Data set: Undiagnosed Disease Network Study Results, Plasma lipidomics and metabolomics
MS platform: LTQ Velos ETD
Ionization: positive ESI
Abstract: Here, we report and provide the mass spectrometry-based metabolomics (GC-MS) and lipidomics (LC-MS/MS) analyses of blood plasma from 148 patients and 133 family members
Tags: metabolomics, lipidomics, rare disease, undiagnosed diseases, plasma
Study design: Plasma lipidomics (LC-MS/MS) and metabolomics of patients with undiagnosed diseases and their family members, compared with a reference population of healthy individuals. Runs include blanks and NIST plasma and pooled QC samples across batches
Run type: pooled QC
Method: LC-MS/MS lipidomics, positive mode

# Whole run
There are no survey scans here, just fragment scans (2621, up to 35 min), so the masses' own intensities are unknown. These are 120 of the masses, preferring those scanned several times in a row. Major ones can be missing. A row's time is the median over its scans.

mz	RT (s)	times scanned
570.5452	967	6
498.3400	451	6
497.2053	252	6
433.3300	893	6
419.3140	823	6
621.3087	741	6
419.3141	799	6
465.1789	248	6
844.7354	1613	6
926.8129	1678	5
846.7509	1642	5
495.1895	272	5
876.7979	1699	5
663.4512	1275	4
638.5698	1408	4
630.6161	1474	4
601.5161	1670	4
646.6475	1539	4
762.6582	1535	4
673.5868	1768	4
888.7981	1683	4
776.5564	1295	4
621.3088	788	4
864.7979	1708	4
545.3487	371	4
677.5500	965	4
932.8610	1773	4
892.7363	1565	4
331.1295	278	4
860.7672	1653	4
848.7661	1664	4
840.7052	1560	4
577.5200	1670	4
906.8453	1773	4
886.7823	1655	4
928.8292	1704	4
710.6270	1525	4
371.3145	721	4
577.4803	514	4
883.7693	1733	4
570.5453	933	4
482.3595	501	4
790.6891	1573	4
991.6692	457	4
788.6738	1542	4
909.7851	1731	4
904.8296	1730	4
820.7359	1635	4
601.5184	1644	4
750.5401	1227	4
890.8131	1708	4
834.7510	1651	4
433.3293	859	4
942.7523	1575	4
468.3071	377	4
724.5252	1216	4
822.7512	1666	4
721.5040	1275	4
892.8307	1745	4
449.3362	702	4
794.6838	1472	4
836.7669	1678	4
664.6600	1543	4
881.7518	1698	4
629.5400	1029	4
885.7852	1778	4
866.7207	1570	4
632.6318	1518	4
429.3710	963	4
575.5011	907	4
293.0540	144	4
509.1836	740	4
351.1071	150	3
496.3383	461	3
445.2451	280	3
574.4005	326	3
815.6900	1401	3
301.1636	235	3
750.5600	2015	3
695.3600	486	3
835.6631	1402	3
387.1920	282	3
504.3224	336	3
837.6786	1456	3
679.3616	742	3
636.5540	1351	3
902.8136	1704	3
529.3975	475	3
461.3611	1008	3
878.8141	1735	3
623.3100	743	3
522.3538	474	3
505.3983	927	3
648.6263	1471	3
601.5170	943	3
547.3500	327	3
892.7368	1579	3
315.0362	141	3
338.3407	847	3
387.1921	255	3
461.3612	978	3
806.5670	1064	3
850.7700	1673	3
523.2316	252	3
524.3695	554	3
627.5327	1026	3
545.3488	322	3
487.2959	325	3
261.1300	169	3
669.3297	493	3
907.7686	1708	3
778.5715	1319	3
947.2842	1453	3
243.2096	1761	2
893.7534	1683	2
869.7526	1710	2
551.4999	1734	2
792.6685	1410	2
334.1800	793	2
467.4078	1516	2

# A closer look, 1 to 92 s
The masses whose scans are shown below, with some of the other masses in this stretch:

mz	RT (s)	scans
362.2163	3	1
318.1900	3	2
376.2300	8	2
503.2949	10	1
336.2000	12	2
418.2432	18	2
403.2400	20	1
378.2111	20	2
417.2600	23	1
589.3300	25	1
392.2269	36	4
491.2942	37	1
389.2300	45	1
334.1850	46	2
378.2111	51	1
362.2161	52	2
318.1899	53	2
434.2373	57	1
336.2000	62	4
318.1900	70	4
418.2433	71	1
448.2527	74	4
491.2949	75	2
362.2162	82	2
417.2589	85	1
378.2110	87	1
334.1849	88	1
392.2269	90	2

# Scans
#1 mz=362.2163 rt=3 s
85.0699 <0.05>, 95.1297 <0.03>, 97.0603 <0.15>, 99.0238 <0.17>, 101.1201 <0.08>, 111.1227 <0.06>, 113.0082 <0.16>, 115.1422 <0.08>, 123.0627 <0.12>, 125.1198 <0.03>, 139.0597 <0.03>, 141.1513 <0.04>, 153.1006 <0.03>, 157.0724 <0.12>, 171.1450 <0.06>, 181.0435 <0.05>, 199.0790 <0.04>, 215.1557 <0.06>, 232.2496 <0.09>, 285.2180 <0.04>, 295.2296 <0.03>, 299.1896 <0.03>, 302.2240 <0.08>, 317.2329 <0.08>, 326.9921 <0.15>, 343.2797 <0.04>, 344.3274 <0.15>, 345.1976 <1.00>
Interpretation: Ion formula C17H32NO7+; adduct and structure open. This scan alone may not settle the call. Much of the strong signal is not assigned to this ion.

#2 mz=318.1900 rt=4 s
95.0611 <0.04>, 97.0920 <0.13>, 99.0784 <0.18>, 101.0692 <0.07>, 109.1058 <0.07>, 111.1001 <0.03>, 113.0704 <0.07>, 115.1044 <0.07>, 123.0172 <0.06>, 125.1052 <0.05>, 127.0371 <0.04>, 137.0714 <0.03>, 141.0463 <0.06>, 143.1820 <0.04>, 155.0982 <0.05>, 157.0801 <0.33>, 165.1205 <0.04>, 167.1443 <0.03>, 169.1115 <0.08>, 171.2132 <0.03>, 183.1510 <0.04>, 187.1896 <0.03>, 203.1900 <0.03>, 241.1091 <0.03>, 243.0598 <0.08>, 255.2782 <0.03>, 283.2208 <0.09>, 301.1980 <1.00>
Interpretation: Ion formula C15H28NO6+; adduct and structure open. This scan alone may not settle the call. Much of the strong signal is not assigned to this ion.

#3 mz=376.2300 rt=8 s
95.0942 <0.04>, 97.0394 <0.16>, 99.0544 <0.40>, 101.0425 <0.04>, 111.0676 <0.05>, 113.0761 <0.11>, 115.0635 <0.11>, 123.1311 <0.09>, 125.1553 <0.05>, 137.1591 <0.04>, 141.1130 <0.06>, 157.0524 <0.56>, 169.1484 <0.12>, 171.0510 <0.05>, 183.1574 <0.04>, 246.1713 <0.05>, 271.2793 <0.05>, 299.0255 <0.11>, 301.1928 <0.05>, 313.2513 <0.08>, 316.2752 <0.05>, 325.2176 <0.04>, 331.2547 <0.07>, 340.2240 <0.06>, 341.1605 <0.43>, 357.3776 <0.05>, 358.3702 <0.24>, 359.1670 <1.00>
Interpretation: Low-mass fragments fit 141.1130 C6H13N4+, 99.0544 C4H7N2O+, 97.0394 C4H5N2O+.

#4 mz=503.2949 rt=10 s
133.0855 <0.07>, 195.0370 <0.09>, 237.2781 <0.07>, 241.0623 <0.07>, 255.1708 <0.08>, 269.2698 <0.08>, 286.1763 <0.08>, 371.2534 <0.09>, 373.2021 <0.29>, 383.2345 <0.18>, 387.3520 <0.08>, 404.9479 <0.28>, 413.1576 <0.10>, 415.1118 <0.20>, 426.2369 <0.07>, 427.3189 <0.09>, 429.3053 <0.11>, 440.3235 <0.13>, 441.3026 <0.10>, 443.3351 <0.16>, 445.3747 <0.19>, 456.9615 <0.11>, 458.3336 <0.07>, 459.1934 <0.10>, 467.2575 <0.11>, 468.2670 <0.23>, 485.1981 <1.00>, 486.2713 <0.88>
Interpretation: Tentative composition C27H44NaO7+. This scan alone may not settle the call.

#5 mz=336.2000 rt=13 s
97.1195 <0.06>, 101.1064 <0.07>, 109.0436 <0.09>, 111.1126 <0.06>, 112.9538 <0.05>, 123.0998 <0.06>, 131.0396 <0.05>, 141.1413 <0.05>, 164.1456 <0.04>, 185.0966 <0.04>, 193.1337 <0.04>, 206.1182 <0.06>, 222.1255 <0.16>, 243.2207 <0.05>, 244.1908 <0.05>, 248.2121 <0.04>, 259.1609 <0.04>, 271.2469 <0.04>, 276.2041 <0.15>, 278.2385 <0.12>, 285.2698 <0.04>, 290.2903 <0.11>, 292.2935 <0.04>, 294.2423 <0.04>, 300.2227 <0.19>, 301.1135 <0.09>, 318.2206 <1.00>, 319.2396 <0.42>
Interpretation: Losses from the precursor: HCl to 300.2227. Low-mass fragments fit 101.1064 C5H13N2+.

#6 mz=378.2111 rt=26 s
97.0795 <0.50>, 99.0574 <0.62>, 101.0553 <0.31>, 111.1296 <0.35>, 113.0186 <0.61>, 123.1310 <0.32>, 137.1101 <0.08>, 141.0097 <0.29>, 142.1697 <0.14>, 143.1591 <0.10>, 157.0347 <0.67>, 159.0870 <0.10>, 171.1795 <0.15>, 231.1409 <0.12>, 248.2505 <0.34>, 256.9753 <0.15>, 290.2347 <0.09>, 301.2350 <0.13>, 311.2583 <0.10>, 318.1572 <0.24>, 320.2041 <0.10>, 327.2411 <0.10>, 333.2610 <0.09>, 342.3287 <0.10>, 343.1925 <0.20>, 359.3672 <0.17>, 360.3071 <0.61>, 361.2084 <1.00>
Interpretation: Not annotated.

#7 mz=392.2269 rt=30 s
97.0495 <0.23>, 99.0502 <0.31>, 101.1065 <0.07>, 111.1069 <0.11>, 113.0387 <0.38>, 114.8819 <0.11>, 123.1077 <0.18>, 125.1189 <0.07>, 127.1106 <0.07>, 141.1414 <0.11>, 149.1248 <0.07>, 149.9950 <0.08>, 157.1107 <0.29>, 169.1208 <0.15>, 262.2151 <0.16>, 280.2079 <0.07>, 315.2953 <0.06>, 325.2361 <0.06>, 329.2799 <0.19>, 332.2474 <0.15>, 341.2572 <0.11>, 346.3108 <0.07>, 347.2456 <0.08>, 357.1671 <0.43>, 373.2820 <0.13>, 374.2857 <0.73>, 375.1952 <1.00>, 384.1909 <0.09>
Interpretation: Low-mass fragments fit 113.0387 C9H5+, 101.1065 C5H13N2+.

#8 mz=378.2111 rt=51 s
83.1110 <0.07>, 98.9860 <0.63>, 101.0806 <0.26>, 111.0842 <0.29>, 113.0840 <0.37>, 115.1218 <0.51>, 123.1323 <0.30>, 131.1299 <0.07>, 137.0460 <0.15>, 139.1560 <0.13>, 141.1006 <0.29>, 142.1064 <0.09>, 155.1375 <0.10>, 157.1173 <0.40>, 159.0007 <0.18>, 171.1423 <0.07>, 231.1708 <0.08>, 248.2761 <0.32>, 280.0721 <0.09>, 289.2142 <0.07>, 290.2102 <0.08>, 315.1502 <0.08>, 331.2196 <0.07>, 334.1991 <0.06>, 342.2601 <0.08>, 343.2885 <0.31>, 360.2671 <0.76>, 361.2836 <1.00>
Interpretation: Tentative composition C17H32NO8+. This scan alone may not settle the call. Much of the strong signal is not assigned to this ion.

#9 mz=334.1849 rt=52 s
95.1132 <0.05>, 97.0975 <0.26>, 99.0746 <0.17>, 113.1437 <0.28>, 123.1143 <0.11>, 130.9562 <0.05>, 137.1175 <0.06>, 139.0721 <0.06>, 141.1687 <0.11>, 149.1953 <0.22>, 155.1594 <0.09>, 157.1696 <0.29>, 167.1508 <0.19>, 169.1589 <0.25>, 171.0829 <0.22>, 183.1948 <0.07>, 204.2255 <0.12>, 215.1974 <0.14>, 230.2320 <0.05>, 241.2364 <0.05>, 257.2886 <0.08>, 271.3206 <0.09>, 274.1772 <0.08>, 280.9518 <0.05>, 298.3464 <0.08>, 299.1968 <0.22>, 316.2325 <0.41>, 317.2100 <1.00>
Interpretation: Low-mass fragments fit 169.1589 C11H21O+, 157.1696 C9H21N2+.

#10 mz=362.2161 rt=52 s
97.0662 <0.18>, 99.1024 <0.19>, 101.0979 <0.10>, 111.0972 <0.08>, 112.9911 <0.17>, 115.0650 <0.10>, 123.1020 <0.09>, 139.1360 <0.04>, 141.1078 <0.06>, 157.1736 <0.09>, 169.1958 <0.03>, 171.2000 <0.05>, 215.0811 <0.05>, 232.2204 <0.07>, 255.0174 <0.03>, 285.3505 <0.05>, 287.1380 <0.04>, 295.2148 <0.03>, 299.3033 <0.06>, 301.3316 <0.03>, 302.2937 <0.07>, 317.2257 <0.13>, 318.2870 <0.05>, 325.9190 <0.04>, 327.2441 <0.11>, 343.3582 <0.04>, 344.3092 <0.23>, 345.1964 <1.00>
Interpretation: Ion formula C17H32NO7+; adduct and structure open. This scan alone may not settle the call. Much of the strong signal is not assigned to this ion.

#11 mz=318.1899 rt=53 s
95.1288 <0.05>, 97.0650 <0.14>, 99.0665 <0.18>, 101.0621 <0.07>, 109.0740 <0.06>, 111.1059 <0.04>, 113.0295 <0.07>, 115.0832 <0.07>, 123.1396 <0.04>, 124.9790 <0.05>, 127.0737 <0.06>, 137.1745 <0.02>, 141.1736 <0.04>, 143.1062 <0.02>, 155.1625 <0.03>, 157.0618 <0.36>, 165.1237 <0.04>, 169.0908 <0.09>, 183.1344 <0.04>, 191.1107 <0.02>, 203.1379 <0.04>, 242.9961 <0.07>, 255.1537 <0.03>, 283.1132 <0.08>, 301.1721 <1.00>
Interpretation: Ion formula C15H28NO6+; adduct and structure open. This scan alone may not settle the call. Much of the strong signal is not assigned to this ion.

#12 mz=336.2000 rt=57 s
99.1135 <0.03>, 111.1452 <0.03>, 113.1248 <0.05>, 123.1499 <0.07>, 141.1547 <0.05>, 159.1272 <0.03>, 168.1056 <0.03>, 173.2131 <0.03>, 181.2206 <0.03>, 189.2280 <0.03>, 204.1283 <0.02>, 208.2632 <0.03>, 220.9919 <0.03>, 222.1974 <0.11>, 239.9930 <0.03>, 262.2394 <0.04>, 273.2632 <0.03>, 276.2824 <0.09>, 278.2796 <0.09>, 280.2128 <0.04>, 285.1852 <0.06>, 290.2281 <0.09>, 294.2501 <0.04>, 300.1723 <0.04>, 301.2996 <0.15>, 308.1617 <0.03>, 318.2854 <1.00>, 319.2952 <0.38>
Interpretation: Tentative composition C15H30NO7+. Another ion of the same compound would help confirm this. Much of the strong signal is not assigned to this ion.

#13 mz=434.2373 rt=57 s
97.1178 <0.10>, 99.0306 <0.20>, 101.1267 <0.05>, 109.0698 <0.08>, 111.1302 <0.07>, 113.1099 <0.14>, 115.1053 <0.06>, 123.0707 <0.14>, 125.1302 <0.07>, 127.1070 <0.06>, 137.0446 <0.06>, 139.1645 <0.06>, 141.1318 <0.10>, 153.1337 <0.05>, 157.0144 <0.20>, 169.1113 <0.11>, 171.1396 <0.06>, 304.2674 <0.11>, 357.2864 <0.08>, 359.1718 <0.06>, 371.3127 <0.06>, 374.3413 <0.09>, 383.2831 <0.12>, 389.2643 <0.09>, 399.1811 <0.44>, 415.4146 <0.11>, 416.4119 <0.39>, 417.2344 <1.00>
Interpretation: Tentative composition C20H36NO9+. This scan alone may not settle the call.

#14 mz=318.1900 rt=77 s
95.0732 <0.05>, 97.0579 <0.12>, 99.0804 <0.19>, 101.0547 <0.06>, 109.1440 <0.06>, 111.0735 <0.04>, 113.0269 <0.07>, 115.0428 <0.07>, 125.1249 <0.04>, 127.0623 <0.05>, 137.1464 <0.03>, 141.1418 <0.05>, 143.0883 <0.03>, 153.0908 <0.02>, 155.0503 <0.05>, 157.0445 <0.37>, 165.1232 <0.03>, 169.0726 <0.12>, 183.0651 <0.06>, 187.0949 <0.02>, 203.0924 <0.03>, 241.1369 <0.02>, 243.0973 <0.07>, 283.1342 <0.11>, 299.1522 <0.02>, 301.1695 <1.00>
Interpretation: Tentative composition C15H28NO6+. This scan alone may not settle the call. Much of the strong signal is not assigned to this ion.

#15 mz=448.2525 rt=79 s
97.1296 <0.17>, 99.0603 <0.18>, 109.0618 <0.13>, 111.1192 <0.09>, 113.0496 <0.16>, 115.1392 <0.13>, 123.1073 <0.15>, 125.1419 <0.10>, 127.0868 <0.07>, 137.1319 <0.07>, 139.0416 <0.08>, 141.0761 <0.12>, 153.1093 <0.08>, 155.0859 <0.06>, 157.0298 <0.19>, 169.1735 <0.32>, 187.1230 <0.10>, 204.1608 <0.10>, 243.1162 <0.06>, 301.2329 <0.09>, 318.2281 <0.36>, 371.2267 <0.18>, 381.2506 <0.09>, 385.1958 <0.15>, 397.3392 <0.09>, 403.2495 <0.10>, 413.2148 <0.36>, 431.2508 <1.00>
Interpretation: Tentative composition C21H38NO9+.

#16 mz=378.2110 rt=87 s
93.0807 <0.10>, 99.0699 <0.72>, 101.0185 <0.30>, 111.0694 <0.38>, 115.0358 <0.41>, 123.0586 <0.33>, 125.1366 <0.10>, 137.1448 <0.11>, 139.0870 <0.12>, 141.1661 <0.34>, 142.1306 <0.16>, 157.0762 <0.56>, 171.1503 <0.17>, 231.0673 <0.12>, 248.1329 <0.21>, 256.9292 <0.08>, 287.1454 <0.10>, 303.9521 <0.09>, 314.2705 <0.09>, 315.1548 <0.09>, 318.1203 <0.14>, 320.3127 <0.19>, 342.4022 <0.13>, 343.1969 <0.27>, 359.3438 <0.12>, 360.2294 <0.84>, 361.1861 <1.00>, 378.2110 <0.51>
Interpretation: Tentative composition C17H32NO8+. This scan alone may not settle the call. Much of the strong signal is not assigned to this ion.

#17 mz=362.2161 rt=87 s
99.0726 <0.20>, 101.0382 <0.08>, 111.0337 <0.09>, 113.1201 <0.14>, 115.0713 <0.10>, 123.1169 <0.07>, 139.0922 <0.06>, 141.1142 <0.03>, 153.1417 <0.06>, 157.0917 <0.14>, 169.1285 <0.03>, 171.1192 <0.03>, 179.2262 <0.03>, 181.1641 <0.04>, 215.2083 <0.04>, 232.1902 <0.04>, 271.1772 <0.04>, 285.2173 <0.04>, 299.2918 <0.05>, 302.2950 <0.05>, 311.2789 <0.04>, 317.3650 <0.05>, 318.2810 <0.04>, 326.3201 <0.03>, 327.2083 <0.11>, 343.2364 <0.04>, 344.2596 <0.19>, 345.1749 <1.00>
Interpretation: Ion formula C17H32NO7+; adduct and structure open. This scan alone may not settle the call.

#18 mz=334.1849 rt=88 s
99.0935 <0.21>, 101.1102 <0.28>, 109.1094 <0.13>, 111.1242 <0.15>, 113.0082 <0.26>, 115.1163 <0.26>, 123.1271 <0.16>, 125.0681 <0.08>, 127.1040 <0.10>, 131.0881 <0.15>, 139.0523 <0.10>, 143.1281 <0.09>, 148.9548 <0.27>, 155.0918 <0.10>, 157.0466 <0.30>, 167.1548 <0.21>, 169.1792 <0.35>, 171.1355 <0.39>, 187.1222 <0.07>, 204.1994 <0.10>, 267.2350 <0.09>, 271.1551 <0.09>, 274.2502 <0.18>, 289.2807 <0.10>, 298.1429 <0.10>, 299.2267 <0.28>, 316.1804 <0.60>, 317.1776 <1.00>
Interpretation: Low-mass fragments fit 155.0918 C6H11N4O+, 143.1281 C6H15N4+.

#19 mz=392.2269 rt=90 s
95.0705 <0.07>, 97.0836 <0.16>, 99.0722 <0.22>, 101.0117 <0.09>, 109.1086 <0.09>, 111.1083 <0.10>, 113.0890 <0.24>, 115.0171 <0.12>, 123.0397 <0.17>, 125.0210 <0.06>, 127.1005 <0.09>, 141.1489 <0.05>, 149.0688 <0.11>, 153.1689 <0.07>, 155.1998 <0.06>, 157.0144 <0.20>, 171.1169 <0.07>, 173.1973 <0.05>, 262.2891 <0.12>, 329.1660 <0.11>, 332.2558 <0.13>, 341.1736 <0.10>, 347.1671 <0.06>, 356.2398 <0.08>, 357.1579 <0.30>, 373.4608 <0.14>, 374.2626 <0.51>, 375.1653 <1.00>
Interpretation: Tentative composition C19H30N5O4+. This scan alone may not settle the call. Much of the strong signal is not assigned to this ion.

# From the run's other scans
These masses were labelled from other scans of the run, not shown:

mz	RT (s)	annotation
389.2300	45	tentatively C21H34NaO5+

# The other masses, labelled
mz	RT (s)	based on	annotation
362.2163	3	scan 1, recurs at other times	probably C17H32NO7+ (the spectrum may be mixed) (perhaps background, or a peak's tail)
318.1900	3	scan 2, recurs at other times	probably C15H28NO6+ (the spectrum may be mixed) (perhaps background, or a peak's tail)
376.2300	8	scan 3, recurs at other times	unknown (perhaps background, or a peak's tail)
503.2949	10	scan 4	tentatively C27H44NaO7+
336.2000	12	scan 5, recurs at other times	unknown (perhaps background, or a peak's tail)
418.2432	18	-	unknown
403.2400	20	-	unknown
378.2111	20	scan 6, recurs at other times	unknown (perhaps background, or a peak's tail)
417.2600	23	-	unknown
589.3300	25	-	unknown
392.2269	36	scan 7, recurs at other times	unknown (perhaps background, or a peak's tail)
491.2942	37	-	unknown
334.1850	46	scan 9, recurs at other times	unknown (perhaps background, or a peak's tail)
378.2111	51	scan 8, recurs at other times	tentatively C17H32NO8+ (the spectrum may be mixed) (perhaps background, or a peak's tail)
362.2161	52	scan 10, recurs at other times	probably C17H32NO7+ (the spectrum may be mixed) (perhaps background, or a peak's tail)
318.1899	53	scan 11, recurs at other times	probably C15H28NO6+ (the spectrum may be mixed) (perhaps background, or a peak's tail)
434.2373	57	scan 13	tentatively C20H36NO9+
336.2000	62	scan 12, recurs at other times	tentatively C15H30NO7+ (the spectrum may be mixed) (perhaps background, or a peak's tail)
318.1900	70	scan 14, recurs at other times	tentatively C15H28NO6+ (the spectrum may be mixed) (perhaps background, or a peak's tail)
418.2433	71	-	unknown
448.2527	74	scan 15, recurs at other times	tentatively C21H38NO9+ (perhaps background, or a peak's tail)
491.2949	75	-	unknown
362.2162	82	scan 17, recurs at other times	probably C17H32NO7+ (perhaps background, or a peak's tail)
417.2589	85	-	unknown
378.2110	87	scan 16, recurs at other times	tentatively C17H32NO8+ (the spectrum may be mixed) (perhaps background, or a peak's tail)
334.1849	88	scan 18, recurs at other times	unknown (perhaps background, or a peak's tail)
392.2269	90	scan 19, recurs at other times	tentatively C19H30N5O4+ (the spectrum may be mixed) (perhaps background, or a peak's tail)